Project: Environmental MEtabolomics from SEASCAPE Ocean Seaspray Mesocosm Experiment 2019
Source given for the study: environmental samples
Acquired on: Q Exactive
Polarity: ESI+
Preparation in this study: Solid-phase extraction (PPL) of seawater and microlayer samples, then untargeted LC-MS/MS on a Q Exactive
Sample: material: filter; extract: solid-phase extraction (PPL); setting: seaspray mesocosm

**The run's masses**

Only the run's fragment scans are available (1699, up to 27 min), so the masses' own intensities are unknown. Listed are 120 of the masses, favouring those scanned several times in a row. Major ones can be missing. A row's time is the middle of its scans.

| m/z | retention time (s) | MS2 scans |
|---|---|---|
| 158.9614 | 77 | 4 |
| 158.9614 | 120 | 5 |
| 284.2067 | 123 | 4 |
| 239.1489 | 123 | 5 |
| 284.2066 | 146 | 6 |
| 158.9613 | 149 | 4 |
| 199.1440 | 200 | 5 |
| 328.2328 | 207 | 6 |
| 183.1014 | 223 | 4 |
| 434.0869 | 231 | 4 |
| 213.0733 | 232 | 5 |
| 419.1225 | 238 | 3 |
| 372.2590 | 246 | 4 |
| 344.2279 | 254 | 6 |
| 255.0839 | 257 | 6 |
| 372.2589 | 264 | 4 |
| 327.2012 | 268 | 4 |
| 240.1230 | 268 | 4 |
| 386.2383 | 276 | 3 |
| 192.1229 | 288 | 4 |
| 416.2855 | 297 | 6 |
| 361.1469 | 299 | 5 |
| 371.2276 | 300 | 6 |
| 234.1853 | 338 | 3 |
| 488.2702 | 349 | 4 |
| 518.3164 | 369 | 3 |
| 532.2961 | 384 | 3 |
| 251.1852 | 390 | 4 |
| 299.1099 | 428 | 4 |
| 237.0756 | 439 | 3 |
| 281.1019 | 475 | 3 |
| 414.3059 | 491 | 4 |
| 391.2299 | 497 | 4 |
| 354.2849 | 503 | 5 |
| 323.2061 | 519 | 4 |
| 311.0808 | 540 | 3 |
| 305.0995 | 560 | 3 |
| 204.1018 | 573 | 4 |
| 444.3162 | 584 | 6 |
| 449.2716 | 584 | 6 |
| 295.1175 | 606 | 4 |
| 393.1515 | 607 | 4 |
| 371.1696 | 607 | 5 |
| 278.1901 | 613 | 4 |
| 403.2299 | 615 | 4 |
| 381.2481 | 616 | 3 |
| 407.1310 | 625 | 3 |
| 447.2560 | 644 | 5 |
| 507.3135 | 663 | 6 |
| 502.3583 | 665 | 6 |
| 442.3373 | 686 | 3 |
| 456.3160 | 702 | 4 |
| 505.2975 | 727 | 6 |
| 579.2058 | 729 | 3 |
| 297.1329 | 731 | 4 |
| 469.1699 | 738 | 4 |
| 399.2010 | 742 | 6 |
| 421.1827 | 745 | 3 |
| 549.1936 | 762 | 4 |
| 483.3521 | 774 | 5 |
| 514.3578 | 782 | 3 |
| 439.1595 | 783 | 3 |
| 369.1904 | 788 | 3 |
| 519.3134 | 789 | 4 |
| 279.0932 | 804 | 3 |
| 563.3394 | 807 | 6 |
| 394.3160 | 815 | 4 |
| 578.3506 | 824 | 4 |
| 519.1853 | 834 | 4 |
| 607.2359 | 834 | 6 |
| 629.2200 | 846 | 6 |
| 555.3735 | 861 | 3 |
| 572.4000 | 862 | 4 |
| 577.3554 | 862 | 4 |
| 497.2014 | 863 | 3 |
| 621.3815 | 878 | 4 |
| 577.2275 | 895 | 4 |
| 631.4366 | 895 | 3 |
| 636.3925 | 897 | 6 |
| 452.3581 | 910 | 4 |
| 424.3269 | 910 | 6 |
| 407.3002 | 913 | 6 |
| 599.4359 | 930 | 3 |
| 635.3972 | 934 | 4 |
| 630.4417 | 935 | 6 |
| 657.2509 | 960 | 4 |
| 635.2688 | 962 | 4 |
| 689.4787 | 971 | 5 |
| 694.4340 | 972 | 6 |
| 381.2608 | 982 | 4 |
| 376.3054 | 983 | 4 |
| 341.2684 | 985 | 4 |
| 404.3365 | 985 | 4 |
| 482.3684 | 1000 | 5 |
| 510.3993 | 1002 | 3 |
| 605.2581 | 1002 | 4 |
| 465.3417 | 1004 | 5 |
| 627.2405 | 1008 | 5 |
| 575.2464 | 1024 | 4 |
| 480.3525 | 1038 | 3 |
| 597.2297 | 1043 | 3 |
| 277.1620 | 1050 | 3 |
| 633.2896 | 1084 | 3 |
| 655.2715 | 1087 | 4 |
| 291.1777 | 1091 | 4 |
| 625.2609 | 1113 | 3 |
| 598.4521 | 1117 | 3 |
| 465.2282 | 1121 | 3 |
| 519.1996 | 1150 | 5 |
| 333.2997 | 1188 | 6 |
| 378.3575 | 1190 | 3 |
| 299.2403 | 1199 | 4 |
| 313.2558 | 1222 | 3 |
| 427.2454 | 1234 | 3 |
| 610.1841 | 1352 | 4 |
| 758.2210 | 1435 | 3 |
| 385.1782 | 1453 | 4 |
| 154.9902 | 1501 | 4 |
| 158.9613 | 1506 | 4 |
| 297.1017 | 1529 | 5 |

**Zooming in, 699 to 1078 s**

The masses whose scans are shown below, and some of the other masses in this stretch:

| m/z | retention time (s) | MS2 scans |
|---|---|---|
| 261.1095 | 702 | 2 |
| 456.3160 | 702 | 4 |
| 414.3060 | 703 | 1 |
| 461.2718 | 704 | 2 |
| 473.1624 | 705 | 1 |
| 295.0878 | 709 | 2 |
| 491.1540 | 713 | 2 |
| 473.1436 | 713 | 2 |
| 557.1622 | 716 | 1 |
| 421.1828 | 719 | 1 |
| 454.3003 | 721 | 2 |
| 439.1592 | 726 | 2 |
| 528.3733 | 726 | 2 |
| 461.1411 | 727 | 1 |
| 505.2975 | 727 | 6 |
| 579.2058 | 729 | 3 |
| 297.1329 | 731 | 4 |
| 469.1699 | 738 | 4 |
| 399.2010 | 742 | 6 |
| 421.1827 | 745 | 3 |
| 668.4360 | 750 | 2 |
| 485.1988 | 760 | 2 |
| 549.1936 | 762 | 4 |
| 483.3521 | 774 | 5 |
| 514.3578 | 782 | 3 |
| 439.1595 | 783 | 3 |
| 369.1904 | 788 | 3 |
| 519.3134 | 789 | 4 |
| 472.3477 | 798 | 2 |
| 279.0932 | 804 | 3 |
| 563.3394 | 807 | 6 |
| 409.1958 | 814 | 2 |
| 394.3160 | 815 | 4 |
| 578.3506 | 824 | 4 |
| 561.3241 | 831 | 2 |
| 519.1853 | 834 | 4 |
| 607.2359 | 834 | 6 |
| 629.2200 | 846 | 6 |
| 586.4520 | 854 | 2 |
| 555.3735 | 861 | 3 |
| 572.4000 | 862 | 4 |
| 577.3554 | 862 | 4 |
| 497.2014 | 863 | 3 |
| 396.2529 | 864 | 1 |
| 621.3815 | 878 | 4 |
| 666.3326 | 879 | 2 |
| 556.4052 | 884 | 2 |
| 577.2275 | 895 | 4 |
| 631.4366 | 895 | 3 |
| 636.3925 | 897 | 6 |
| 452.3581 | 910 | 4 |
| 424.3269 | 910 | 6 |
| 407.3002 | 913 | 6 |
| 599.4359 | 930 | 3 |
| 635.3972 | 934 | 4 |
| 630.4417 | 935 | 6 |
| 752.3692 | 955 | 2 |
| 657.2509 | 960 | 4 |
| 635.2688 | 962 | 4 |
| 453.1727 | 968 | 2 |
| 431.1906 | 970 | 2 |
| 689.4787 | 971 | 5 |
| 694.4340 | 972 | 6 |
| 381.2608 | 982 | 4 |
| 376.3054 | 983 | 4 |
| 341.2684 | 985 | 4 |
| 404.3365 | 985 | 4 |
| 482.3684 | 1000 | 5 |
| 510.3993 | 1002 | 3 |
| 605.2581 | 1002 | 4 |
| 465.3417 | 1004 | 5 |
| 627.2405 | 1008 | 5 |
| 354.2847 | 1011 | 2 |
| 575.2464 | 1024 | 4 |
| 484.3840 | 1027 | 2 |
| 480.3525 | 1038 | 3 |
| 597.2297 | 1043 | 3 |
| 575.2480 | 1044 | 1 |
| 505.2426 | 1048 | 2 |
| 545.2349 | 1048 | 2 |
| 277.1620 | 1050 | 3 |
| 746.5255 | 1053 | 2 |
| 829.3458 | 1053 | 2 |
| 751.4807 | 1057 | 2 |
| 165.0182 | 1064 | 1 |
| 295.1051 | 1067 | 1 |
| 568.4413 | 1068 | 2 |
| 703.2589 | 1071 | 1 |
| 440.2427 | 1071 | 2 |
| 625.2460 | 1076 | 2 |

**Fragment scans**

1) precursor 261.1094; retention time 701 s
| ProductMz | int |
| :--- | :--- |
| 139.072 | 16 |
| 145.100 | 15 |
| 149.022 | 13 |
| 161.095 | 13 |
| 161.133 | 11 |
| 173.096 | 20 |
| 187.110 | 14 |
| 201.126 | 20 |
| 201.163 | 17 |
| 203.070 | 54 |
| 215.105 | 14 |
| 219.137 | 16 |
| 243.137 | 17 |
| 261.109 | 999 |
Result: Tentative composition C13H18NaO4+.

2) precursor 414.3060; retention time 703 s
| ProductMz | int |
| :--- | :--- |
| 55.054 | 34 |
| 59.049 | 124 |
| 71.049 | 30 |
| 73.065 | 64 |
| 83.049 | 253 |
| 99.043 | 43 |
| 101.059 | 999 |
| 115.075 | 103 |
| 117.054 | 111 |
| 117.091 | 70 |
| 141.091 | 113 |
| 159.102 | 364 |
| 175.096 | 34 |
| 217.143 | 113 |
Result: Tentative composition C19H44NO8+.
Fragment ions: 217.143: C11H21O4+; 159.102: C8H15O3+; 141.091: C8H13O2+; 117.091: C6H13O2+; 117.054: C5H9O3+; 115.075: C6H11O2+; 101.059: C5H9O2+; 99.043: C5H7O2+; 83.049: C5H7O+; 73.065: C4H9O+; 59.049: C3H7O+

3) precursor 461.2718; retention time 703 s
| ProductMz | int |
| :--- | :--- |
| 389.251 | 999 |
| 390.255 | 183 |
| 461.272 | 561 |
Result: Ion C21H42NaO9+, likely [M+Na]+ of C21H42O9; structure open.
Fragment ions: 461.272: C21H42NaO9+ (precursor); 389.251: C18H38NaO7+ (C3H4O2 lost)
Chance of each structure for C21H42O9 [M+Na]+: CC(O)COC(C)COC(C)COC(C)COC(C)COC(C)COCCC(=O)O 0.24; CC(O)COC(C)COC(C)COC(C)COC(C)COC(C)COC(C)C(=O)O (in silico) 0.11; other 0.65

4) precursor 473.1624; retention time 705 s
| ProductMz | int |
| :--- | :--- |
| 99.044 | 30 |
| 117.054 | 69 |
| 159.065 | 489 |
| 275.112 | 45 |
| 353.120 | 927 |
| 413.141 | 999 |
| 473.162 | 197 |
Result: [M+Na]+ of C19H30O12; a weak lead is CC(=O)OCC(COC(C)=O)OCC(COC(COC(C)=O)COC(C)=O)OC(C)=O or something close to it. Likely class: Carboxylic acids and derivatives.
Fragment ions: 473.162: C19H30NaO12+ (precursor); 413.141: C17H26NaO10+ (C2H4O2 lost); 353.120: C15H22NaO8+ (C4H8O4 lost); 275.112: C12H19O7+ (C7H11NaO5 lost); 159.065: C7H11O4+; 117.054: C5H9O3+
Chance of each structure for C19H30O12 [M+Na]+: CC(=O)OCC(COC(C)=O)OCC(COC(COC(C)=O)COC(C)=O)OC(C)=O 0.23; CC(=O)OCC(COCC(COC(C)=O)OC(COC(C)=O)COC(C)=O)OC(C)=O 0.12; CC(=O)OCC(COCC(COCC(COC(C)=O)OC(C)=O)OC(C)=O)OC(C)=O (in silico) 0.03; CC(=O)OCC(COCC(COC(C)=O)OC(C)=O)OCC(COC(C)=O)OC(C)=O (in silico) 0.03; other 0.59

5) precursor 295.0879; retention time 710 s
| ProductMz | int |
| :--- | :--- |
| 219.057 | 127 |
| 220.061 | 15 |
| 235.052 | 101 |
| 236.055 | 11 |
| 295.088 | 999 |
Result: Tentatively O=P(Oc1ccccc1)(c1ccccc1)c1ccccc1 (C18H15O2P, [M+H]+).
Fragment ions: 295.088: C18H16O2P+ (precursor); 219.057: C12H12O2P+ (C6H4 lost)
Chance of each structure for C18H15O2P [M+H]+: O=P(Oc1ccccc1)(c1ccccc1)c1ccccc1 0.54; other 0.46

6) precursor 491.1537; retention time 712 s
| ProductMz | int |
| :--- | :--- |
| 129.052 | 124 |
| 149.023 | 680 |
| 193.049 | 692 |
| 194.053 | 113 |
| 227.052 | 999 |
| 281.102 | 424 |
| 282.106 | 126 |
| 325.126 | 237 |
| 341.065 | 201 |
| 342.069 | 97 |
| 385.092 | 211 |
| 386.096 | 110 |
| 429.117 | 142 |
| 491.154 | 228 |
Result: Composition C24H27O11+; not identified further. Likely class: Carboxylic acids and derivatives. A better scan would help confirm this.
Fragment ions: 491.154: C24H27O11+ (precursor); 429.117: C22H21O9+ (C2H6O2 lost); 385.092: C20H17O8+ (C4H10O3 lost); 341.065: C18H13O7+ (C6H14O4 lost); 281.102: C14H17O6+; 193.049: C10H9O4+; 149.023: C8H5O3+

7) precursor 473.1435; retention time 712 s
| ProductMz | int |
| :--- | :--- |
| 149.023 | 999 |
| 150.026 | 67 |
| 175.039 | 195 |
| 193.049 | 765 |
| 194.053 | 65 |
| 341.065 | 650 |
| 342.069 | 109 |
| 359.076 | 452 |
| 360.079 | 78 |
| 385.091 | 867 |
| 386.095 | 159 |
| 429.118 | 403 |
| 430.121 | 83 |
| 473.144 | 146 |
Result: [M+H]+ of C24H24O10; a weak lead is O=C1OCCOCCOC(=O)c2cccc(c2)C(=O)OCCOCCOC(=O)c2cccc1c2 or something close to it.
Fragment ions: 473.144: C24H25O10+ (precursor); 429.118: C22H21O9+ (C2H4O lost); 385.091: C20H17O8+ (C4H8O2 lost); 359.076: C18H15O8+ (C6H10O2 lost); 341.065: C18H13O7+ (C6H12O3 lost); 193.049: C10H9O4+; 175.039: C10H7O3+; 149.023: C8H5O3+

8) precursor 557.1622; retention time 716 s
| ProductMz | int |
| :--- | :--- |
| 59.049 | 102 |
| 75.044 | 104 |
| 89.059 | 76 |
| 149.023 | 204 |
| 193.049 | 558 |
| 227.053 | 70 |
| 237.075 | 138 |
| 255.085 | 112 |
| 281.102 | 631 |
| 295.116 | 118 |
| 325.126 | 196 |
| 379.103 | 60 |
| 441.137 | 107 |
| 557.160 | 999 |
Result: Tentative composition C26H30NaO12+.
Fragment ions: 557.160: C26H30NaO12+ (precursor); 441.137: C18H26NaO11+ (C8H4O lost); 379.103: C18H19O9+ (C8H11NaO3 lost); 325.126: C14H22NaO7+; 295.116: C15H19O6+; 281.102: C14H17O6+; 255.085: C12H15O6+; 237.075: C12H13O5+; 227.053: C8H12NaO6+; 193.049: C10H9O4+; 149.023: C8H5O3+; 89.059: C4H9O2+; 75.044: C3H7O2+; 59.049: C3H7O+

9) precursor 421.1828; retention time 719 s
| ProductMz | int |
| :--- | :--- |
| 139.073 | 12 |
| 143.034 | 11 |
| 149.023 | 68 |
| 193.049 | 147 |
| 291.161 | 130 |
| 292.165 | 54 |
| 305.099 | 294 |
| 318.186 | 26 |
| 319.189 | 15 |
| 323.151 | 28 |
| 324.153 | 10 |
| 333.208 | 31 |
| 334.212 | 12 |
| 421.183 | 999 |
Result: Tentative composition C20H30NaO8+.
Fragment ions: 421.183: C20H30NaO8+ (precursor); 305.099: C14H18NaO6+ (C6H12O2 lost); 193.049: C10H9O4+; 149.023: C8H5O3+; 139.073: C6H12NaO2+

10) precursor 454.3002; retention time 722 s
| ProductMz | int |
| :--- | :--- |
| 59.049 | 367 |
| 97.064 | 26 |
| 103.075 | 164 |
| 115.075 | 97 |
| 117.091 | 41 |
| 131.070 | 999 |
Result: Tentative composition C21H44NO9+.
Fragment ions: 131.070: C6H11O3+; 117.091: C6H13O2+; 115.075: C6H11O2+; 103.075: C5H11O2+; 59.049: C3H7O+

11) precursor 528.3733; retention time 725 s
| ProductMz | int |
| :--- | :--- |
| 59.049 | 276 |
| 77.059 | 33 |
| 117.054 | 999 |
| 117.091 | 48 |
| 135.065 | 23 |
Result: Ion C25H54NO10+, likely [M+NH4]+ of C25H50O10; structure open.
Fragment ions: 117.091: C6H13O2+; 117.054: C5H9O3+; 59.049: C3H7O+

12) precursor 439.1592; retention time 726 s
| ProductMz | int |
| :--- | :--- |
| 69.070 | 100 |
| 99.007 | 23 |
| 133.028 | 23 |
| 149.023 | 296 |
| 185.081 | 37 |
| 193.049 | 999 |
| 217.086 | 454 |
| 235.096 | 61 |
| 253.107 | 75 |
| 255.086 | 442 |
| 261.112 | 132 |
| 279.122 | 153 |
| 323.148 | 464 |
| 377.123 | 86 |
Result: Ion C21H27O10+, likely [M+H]+ of C21H26O10; structure open.
Fragment ions: 377.123: C19H21O8+ (C2H6O2 lost); 323.148: C17H23O6+ (C4H4O4 lost); 279.122: C15H19O5+ (C6H8O5 lost); 261.112: C15H17O4+ (C6H10O6 lost); 255.086: C12H15O6+ (C9H12O4 lost); 253.107: C13H17O5+ (C8H10O5 lost); 235.096: C13H15O4+; 217.086: C13H13O3+; 193.049: C10H9O4+; 149.023: C8H5O3+; 69.070: C5H9+

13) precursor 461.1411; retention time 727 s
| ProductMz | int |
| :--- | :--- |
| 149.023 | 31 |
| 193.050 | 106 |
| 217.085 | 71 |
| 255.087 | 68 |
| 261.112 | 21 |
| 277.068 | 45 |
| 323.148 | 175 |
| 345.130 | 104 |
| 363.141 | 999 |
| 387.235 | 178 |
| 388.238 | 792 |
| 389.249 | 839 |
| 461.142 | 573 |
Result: Appears at about the same time as scan 12, and together they fit one molecule, C21H26O10, as [M+H]+ there and [M+Na]+ here. The ion is then C21H26NaO10+.

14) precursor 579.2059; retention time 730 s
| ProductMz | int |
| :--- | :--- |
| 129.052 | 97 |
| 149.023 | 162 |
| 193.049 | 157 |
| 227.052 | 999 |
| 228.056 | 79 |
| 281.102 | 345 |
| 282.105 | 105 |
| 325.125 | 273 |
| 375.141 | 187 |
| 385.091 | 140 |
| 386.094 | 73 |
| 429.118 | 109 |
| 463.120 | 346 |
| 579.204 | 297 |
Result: Ion C26H36NaO13+, likely [M+Na]+ of C26H36O13; structure open. A better scan would help confirm this.
Fragment ions: 579.204: C26H36NaO13+ (precursor); 463.120: C20H24NaO11+ (C6H12O2 lost); 375.141: C18H24NaO7+; 325.125: C14H22NaO7+; 281.102: C14H17O6+; 227.052: C8H12NaO6+; 193.049: C10H9O4+; 149.023: C8H5O3+; 129.052: C4H10NaO3+

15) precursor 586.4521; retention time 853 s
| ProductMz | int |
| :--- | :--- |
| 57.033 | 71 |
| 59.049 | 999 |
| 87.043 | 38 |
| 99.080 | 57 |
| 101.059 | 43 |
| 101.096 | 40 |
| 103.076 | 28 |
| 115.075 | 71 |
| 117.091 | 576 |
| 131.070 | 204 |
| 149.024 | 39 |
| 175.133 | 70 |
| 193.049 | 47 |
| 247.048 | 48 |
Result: Ion C29H64NO10+, likely [M+NH4]+ of C29H60O10; structure open.
Fragment ions: 193.049: C10H9O4+; 175.133: C9H19O3+; 131.070: C6H11O3+; 117.091: C6H13O2+; 115.075: C6H11O2+; 101.096: C6H13O+; 101.059: C5H9O2+; 99.080: C6H11O+; 59.049: C3H7O+; 57.033: C3H5O+
Chance of each structure for C29H60O10 [M+NH4]+: CCOC(C)COC(C)COC(C)COC(C)COC(C)COC(C)COC(C)COC(C)COC(C)CO 0.45; CCOCC(C)OCC(C)OCC(C)OCC(C)OCC(C)OCC(C)OCC(C)OCC(C)OCC(C)O 0.24; other 0.31

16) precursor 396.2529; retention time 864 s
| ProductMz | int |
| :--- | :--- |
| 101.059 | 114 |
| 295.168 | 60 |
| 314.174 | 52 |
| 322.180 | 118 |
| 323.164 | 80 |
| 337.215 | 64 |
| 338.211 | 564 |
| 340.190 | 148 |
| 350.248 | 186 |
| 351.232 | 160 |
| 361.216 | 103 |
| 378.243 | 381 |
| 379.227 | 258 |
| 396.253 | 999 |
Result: Composition C25H34NO3+; not identified further.
Fragment ions: 396.253: C25H34NO3+ (precursor); 379.227: C25H31O3+ (NH3 lost); 378.243: C25H32NO2+ (H2O lost); 361.216: C25H29O2+ (H2O + NH3 lost); 351.232: C24H31O2+ (CH3NO lost); 350.248: C24H32NO+ (CH2O2 lost); 340.190: C21H26NO3+ (C4H8 lost); 338.211: C22H28NO2+ (C3H6O lost); 337.215: C23H29O2+ (C2H5NO lost); 323.164: C21H23O3+ (C4H11N lost); 322.180: C21H24NO2+ (C4H10O lost); 314.174: C19H24NO3+ (C6H10 lost); 101.059: C5H9O2+

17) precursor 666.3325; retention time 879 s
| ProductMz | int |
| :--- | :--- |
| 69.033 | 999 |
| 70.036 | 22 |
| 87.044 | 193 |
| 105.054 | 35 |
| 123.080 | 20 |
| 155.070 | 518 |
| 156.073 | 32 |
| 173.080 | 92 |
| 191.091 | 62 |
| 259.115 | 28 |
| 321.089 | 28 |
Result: Ion C30H52NO15+, likely [M+NH4]+ of C30H48O15; structure open.
Fragment ions: 191.091: C8H15O5+; 173.080: C8H13O4+; 155.070: C8H11O3+; 87.044: C4H7O2+; 69.033: C4H5O+
Chance of each structure for C30H48O15 [M+NH4]+: CCOC(=O)CC(C)OC(=O)CC(C)OC(=O)CC(C)OC(=O)CC(C)OC(=O)CC(C)OC(=O)CC(C)OC(=O)CC(C)O (in silico) 0.17; other 0.83

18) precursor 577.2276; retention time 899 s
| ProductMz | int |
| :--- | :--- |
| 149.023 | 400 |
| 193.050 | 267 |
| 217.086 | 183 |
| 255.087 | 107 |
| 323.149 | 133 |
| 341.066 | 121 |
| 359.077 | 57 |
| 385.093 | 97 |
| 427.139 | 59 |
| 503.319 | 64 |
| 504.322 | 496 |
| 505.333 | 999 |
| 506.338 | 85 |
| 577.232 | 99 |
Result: Tentative composition C29H37O12+. A better scan would help confirm this.

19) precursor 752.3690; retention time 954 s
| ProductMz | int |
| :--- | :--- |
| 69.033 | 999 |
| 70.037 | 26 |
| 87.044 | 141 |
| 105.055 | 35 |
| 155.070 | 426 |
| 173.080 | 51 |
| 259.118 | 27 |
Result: Ion C34H58NO17+, likely [M+NH4]+ of C34H54O17; structure open.
Fragment ions: 173.080: C8H13O4+; 155.070: C8H11O3+; 87.044: C4H7O2+; 69.033: C4H5O+
Chance of each structure for C34H54O17 [M+NH4]+: CCOC(=O)CC(C)OC(=O)CC(C)OC(=O)CC(C)OC(=O)CC(C)OC(=O)CC(C)OC(=O)CC(C)OC(=O)CC(C)OC(=O)CC(C)O (in silico) 0.21; other 0.79

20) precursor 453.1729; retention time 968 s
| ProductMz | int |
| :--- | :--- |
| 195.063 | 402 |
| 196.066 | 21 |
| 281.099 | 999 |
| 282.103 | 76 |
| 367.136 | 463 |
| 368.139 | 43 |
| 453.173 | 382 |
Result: Tentatively CC1CC(=O)OC(C)CC(=O)OC(C)CC(=O)OC(C)CC(=O)OC(C)CC(=O)O1 (C20H30O10, [M+Na]+). Likely class: Carboxylic acids and derivatives.
Fragment ions: 453.173: C20H30NaO10+ (precursor); 367.136: C16H24NaO8+ (C4H6O2 lost); 281.099: C12H18NaO6+ (C8H12O4 lost); 195.063: C8H12NaO4+
Chance of each structure for C20H30O10 [M+Na]+: CC1CC(=O)OC(C)CC(=O)OC(C)CC(=O)OC(C)CC(=O)OC(C)CC(=O)O1 0.51; CCC1OC(=O)C(CC)OC(=O)C(CC)OC(=O)C(CC)OC(=O)C(CC)OC1=O 0.04; other 0.45

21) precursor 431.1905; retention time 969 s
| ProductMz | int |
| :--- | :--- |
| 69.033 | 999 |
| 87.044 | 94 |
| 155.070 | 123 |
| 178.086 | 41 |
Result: Appears at about the same time as scan 20, and the two masses fit one molecule, C20H30O10, as [M+Na]+ there and [M+H]+ here. So this ion is probably C20H31O10+.
Fragment ions: 155.070: C8H11O3+; 87.044: C4H7O2+; 69.033: C4H5O+

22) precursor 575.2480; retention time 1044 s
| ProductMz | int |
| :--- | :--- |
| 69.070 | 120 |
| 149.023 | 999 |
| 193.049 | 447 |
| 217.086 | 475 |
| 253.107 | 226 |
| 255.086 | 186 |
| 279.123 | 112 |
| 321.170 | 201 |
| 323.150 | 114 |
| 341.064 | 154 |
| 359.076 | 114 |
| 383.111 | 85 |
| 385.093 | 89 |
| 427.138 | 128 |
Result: Ion C30H39O11+, likely [M+H]+ of C30H38O11; structure open.
Fragment ions: 427.138: C23H23O8+ (C7H16O3 lost); 383.111: C21H19O7+ (C9H20O4 lost); 359.076: C18H15O8+; 341.064: C18H13O7+; 321.170: C18H25O5+; 279.123: C15H19O5+; 255.086: C12H15O6+; 253.107: C13H17O5+; 217.086: C13H13O3+; 193.049: C10H9O4+; 149.023: C8H5O3+; 69.070: C5H9+

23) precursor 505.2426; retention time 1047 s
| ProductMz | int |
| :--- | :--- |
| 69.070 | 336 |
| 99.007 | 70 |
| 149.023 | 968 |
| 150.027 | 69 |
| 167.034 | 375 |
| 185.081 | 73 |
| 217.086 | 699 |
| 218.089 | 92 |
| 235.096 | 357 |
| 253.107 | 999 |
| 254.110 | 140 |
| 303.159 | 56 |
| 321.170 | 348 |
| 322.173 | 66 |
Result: Tentative composition C27H37O9+.
Fragment ions: 321.170: C18H25O5+ (C9H12O4 lost); 303.159: C18H23O4+; 253.107: C13H17O5+; 235.096: C13H15O4+; 217.086: C13H13O3+; 185.081: C9H13O4+; 167.034: C8H7O4+; 149.023: C8H5O3+; 99.007: C4H3O3+; 69.070: C5H9+

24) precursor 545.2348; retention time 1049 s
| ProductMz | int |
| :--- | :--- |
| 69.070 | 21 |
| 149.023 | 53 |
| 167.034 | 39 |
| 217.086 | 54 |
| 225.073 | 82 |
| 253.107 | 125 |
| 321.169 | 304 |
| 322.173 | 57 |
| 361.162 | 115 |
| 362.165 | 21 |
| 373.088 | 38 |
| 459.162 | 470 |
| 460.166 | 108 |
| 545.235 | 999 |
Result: Ion C27H38NaO10+, likely [M+Na]+ of C27H38O10; structure open.
Fragment ions: 545.235: C27H38NaO10+ (precursor); 459.162: C22H28NaO9+ (C5H10O lost); 373.088: C17H18NaO8+ (C10H20O2 lost); 361.162: C18H26NaO6+ (C9H12O4 lost); 321.169: C18H25O5+; 253.107: C13H17O5+; 225.073: C9H14NaO5+; 217.086: C13H13O3+; 167.034: C8H7O4+; 149.023: C8H5O3+; 69.070: C5H9+

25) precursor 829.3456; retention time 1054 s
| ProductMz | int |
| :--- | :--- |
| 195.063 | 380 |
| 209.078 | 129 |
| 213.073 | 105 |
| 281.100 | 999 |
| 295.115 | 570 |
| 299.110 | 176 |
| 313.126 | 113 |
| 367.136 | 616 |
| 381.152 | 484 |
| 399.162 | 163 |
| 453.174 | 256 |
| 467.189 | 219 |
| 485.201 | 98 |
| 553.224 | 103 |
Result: Tentative composition C37H58NaO19+.
Fragment ions: 553.224: C25H38NaO12+; 485.201: C23H33O11+; 467.189: C21H32NaO10+; 453.174: C20H30NaO10+; 399.162: C17H28NaO9+; 381.152: C17H26NaO8+; 367.136: C16H24NaO8+; 313.126: C13H22NaO7+; 299.110: C12H20NaO7+; 295.115: C13H20NaO6+; 281.100: C12H18NaO6+; 213.073: C8H14NaO5+; 209.078: C9H14NaO4+; 195.063: C8H12NaO4+

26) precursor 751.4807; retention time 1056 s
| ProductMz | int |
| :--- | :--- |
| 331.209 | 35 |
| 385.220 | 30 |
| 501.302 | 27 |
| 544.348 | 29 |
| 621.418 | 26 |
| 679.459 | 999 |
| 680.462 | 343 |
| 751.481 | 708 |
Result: Ion C36H72NaO14+, likely [M+Na]+ of C36H72O14; structure open. Likely class: Organooxygen compounds. Another ion of the same compound would help confirm this.
Fragment ions: 751.481: C36H72NaO14+ (precursor); 679.459: C33H68NaO12+ (C3H4O2 lost)

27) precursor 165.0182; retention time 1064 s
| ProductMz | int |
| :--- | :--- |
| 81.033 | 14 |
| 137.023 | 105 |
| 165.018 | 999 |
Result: Composition C8H5O4+; not identified further.
Fragment ions: 165.018: C8H5O4+ (precursor); 137.023: C7H5O3+ (CO lost); 81.033: C5H5O+ (C3O3 lost)
Chance of each structure: O=C1Oc2cccc(O)c2C1=O as [M+H]+ (in silico) 0.06; 6-hydroxy-1-benzofuran-2,3-dione, O=C1Oc2cc(O)ccc2C1=O as [M+H]+ 0.06; 2,5-dihydroxybicyclo[4.2.0]octa-1,3,5-triene-7,8-dione, O=c1c(=O)c2c(O)ccc(O)c12 as [M+H]+ 0.06; 2-formyl-4,6-dihydroxybenzoic acid, O=Cc1cc(O)cc(O)c1C(=O)O as [M+H-H2O]+ 0.05; other 0.77

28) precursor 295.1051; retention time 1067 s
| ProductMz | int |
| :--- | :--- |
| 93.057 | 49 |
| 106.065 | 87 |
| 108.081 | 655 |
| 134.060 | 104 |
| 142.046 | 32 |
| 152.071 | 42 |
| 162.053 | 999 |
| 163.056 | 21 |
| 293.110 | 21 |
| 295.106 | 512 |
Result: Ion C15H14F3N2O+, likely [M+H]+ of C15H13F3N2O; structure open. Likely class: Benzene and substituted derivatives.
Fragment ions: 295.106: C15H14F3N2O+ (precursor); 162.053: C7H7F3N+ (C8H7NO lost); 134.060: C8H8NO+ (C7H6F3N lost); 108.081: C7H10N+ (C8H4F3NO lost); 106.065: C7H8N+ (C8H6F3NO lost)
Chance of each structure for C15H13F3N2O [M+H]+: 1-(4-methylphenyl)-3-[3-(trifluoromethyl)phenyl]urea, Cc1ccc(NC(=O)Nc2cccc(C(F)(F)F)c2)cc1 0.48; 1-(2-methylphenyl)-3-[3-(trifluoromethyl)phenyl]urea, Cc1ccccc1NC(=O)Nc1cccc(C(F)(F)F)c1 0.09; other 0.43

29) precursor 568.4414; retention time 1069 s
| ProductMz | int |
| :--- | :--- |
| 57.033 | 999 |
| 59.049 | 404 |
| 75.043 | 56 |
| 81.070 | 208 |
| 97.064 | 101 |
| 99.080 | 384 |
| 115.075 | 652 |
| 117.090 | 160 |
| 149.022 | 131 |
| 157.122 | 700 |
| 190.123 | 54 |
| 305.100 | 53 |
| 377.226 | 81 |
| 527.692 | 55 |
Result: Ion C29H62NO9+, likely [M+NH4]+ of C29H58O9; structure open. Likely class: Organooxygen compounds.
Fragment ions: 190.123: C12H16NO+; 157.122: C9H17O2+; 149.022: C8H5O3+; 117.090: C6H13O2+; 115.075: C6H11O2+; 99.080: C6H11O+; 97.064: C6H9O+; 81.070: C6H9+; 75.043: C3H7O2+; 59.049: C3H7O+; 57.033: C3H5O+

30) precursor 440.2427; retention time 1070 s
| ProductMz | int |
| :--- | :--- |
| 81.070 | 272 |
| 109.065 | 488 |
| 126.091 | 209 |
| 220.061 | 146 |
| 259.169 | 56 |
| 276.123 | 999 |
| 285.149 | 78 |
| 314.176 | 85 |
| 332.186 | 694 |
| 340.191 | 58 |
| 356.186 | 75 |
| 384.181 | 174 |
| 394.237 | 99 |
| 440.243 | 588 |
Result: Composition C26H34NO5+; not identified further.
Fragment ions: 440.243: C26H34NO5+ (precursor); 394.237: C25H32NO3+ (CH2O2 lost); 384.181: C22H26NO5+ (C4H8 lost); 356.186: C21H26NO4+ (C5H8O lost); 340.191: C21H26NO3+ (C5H8O2 lost); 332.186: C19H26NO4+ (C7H8O lost); 285.149: C18H21O3+ (C8H13NO2 lost); 276.123: C15H18NO4+ (C11H16O lost); 259.169: C17H23O2+ (C9H11NO3 lost); 220.061: C11H10NO4+; 126.091: C7H12NO+; 109.065: C7H9O+; 81.070: C6H9+

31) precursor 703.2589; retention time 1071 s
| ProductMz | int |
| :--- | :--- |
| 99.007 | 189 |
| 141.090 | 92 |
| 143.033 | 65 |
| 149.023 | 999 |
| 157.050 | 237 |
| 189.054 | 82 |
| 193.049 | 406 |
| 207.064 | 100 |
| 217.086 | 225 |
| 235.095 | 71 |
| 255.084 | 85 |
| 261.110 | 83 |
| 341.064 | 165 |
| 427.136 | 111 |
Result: Tentative composition C35H43O15+.
Fragment ions: 341.064: C18H13O7+; 235.095: C13H15O4+; 217.086: C13H13O3+; 193.049: C10H9O4+; 189.054: C11H9O3+; 157.050: C7H9O4+; 149.023: C8H5O3+; 99.007: C4H3O3+

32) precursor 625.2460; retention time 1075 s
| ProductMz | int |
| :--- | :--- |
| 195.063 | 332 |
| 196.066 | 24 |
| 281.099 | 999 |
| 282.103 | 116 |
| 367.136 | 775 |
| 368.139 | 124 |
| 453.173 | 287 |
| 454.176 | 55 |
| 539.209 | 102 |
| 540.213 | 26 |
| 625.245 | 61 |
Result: Tentatively CC1CC(=O)OC(C)CC(=O)OC(C)CC(=O)OC(C)CC(=O)OC(C)CC(=O)OC(C)CC(=O)OC(C)CC(=O)O1 (C28H42O14, [M+Na]+).
Fragment ions: 625.245: C28H42NaO14+ (precursor); 539.209: C24H36NaO12+ (C4H6O2 lost); 453.173: C20H30NaO10+ (C8H12O4 lost); 367.136: C16H24NaO8+; 281.099: C12H18NaO6+; 195.063: C8H12NaO4+
Chance of each structure for C28H42O14 [M+Na]+: CC1CC(=O)OC(C)CC(=O)OC(C)CC(=O)OC(C)CC(=O)OC(C)CC(=O)OC(C)CC(=O)OC(C)CC(=O)O1 0.59; CCC1OC(=O)C(CC)OC(=O)C(CC)OC(=O)C(CC)OC(=O)C(CC)OC(=O)C(CC)OC(=O)C(CC)OC1=O 0.06; other 0.35

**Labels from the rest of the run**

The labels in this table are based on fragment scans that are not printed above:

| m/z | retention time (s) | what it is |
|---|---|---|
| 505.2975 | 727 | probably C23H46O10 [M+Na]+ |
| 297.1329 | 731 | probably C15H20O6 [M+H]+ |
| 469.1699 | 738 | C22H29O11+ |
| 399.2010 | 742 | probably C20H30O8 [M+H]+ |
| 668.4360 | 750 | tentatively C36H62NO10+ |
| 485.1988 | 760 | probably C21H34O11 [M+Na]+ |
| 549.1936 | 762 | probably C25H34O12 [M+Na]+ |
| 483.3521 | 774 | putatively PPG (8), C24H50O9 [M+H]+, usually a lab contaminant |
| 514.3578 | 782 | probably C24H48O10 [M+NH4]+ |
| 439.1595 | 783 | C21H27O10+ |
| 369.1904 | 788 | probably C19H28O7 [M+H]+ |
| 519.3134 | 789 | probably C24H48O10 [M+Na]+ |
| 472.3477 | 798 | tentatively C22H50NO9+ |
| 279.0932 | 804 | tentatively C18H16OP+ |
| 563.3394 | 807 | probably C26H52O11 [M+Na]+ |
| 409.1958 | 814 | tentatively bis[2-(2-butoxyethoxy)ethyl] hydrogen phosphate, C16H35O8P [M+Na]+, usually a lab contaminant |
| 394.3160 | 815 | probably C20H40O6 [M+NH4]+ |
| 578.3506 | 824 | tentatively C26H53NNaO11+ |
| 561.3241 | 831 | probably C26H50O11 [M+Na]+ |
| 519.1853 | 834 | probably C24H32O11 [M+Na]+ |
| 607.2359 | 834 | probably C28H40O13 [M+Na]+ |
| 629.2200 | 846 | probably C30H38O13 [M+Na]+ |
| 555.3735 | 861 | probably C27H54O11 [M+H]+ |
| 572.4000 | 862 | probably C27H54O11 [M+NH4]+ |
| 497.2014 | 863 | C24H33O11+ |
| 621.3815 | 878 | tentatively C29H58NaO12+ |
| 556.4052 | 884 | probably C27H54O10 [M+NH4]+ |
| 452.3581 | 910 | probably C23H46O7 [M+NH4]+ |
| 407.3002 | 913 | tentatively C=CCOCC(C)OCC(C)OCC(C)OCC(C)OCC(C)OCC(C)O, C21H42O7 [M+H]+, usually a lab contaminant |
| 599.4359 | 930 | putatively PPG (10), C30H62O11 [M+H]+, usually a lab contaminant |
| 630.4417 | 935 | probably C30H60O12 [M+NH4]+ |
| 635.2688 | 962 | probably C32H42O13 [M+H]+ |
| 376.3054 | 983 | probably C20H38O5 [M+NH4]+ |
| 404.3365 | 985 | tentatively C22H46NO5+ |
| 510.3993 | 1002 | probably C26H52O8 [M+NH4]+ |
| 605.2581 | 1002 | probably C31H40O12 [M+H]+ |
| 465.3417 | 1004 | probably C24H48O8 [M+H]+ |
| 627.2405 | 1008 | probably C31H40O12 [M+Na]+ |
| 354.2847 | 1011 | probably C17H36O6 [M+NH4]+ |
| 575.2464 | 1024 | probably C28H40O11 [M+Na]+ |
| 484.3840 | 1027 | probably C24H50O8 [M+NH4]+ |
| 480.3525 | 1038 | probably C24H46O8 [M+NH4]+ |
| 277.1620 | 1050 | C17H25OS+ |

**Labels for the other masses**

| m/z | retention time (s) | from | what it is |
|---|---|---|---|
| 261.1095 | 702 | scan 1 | tentatively C13H18NaO4+ |
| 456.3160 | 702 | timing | probably [M+NH4]+ of the molecule that gives 461.2718 (C21H42O9) |
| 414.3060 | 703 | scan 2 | tentatively C19H44NO8+ |
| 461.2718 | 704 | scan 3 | probably C21H42O9 [M+Na]+ |
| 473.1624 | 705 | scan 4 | tentatively CC(=O)OCC(COC(C)=O)OCC(COC(COC(C)=O)COC(C)=O)OC(C)=O or an isomer, C19H30O12 [M+Na]+, usually a lab contaminant |
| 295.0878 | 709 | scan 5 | tentatively O=P(Oc1ccccc1)(c1ccccc1)c1ccccc1, C18H15O2P [M+H]+, usually a lab contaminant |
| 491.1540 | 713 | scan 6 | probably C24H27O11+ |
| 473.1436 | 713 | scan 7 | tentatively O=C1OCCOCCOC(=O)c2cccc(c2)C(=O)OCCOCCOC(=O)c2cccc1c2 or an isomer, C24H24O10 [M+H]+, usually a lab contaminant |
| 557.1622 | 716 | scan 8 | tentatively C26H30NaO12+ |
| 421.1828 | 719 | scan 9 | tentatively C20H30NaO8+ |
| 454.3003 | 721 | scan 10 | tentatively C21H44NO9+ |
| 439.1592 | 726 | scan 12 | probably C21H26O10 [M+H]+ |
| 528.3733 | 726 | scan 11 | probably C25H50O10 [M+NH4]+ |
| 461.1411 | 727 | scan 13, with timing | probably [M+Na]+ of the molecule that gives 439.1592 (C21H26O10) |
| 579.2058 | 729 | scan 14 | probably C26H36O13 [M+Na]+ |
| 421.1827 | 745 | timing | probably [M+Na]+ of the molecule that gives 399.2010 (C20H30O8) |
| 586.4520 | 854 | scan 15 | probably C29H60O10 [M+NH4]+ |
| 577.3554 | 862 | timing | probably [M+Na]+ of the molecule that gives 555.3735 (C27H54O11) |
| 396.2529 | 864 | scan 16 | C25H34NO3+ |
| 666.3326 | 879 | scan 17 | probably C30H48O15 [M+NH4]+ |
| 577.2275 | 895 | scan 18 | tentatively C29H37O12+ |
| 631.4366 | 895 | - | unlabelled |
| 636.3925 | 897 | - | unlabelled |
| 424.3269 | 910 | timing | probably [M+NH4]+ of the molecule that gives 407.3002 (tentatively C=CCOCC(C)OCC(C)OCC(C)OCC(C)OCC(C)OCC(C)O), usually a lab contaminant |
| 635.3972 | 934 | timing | probably [M+Na]+ of the molecule that gives 630.4417 (C30H60O12) |
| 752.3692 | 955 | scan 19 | probably C34H54O17 [M+NH4]+ |
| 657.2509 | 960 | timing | probably [M+Na]+ of the molecule that gives 635.2688 (C32H42O13) |
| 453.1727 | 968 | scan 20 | tentatively CC1CC(=O)OC(C)CC(=O)OC(C)CC(=O)OC(C)CC(=O)OC(C)CC(=O)O1, C20H30O10 [M+Na]+, usually a lab contaminant |
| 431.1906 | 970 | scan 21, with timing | probably [M+H]+ of the molecule that gives 453.1727 (C20H30O10), usually a lab contaminant |
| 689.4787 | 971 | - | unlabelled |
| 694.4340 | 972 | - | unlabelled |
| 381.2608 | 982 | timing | probably [M+Na]+ of the molecule that gives 376.3054 (C20H38O5) |
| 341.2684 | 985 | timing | probably [M+H-H2O]+ of the molecule that gives 376.3054 (C20H38O5) |
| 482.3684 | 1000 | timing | probably [M+NH4]+ of the molecule that gives 465.3417 (C24H48O8) |
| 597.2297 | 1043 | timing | probably [M+Na]+ of the molecule that gives 575.2480 (C30H38O11) |
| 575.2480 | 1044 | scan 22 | probably C30H38O11 [M+H]+ |
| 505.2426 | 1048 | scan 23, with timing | probably [M+H-H2O]+ of the molecule that gives 545.2349 (C27H38O10) |
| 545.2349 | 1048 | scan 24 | probably C27H38O10 [M+Na]+ |
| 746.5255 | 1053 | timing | probably [M+NH4]+ of the molecule that gives 751.4807 (C36H72O14) |
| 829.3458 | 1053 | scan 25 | tentatively C37H58NaO19+ |
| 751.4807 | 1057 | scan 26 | probably C36H72O14 [M+Na]+ |
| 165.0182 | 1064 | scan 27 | C8H5O4+ |
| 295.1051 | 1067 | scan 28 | probably C15H13F3N2O [M+H]+ |
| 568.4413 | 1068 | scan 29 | probably C29H58O9 [M+NH4]+ |
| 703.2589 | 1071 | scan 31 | tentatively C35H43O15+ |
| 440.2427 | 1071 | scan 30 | C26H34NO5+ |
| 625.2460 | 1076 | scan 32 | tentatively CC1CC(=O)OC(C)CC(=O)OC(C)CC(=O)OC(C)CC(=O)OC(C)CC(=O)OC(C)CC(=O)OC(C)CC(=O)O1, C28H42O14 [M+Na]+, usually a lab contaminant |

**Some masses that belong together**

- At 704 s, 2 masses probably come from one molecule, C21H42O9: 461.2718 [M+Na]+ and 456.3160 [M+NH4]+.
- At 726 s, 2 masses probably come from one molecule, C21H26O10: 439.1592 [M+H]+ and 461.1411 [M+Na]+.
- At 742 s, 2 masses probably come from one molecule, C20H30O8: 399.2010 [M+H]+ and 421.1827 [M+Na]+.
- At 861 s, 2 masses probably come from one molecule, C27H54O11: 555.3735 [M+H]+ and 577.3554 [M+Na]+.
- At 913 s, 2 masses probably come from one molecule, tentatively C=CCOCC(C)OCC(C)OCC(C)OCC(C)OCC(C)OCC(C)O (C21H42O7), usually a lab contaminant: 407.3002 [M+H]+ and 424.3269 [M+NH4]+.
- At 935 s, 2 masses probably come from one molecule, C30H60O12: 630.4417 [M+NH4]+ and 635.3972 [M+Na]+.
- At 962 s, 2 masses probably come from one molecule, C32H42O13: 635.2688 [M+H]+ and 657.2509 [M+Na]+.
- At 968 s, 2 masses probably come from one molecule, tentatively CC1CC(=O)OC(C)CC(=O)OC(C)CC(=O)OC(C)CC(=O)OC(C)CC(=O)O1 (C20H30O10), usually a lab contaminant: 453.1727 [M+Na]+ and 431.1906 [M+H]+.
- At 983 s, 3 masses probably come from one molecule, C20H38O5: 376.3054 [M+NH4]+, 381.2608 [M+Na]+ and 341.2684 [M+H-H2O]+.
- At 1004 s, 2 masses probably come from one molecule, C24H48O8: 465.3417 [M+H]+ and 482.3684 [M+NH4]+.
- At 1044 s, 2 masses probably come from one molecule, C30H38O11: 575.2480 [M+H]+ and 597.2297 [M+Na]+.
- At 1048 s, 2 masses probably come from one molecule, C27H38O10: 545.2349 [M+Na]+ and 505.2426 [M+H-H2O]+.
- At 1057 s, 2 masses probably come from one molecule, C36H72O14: 751.4807 [M+Na]+ and 746.5255 [M+NH4]+.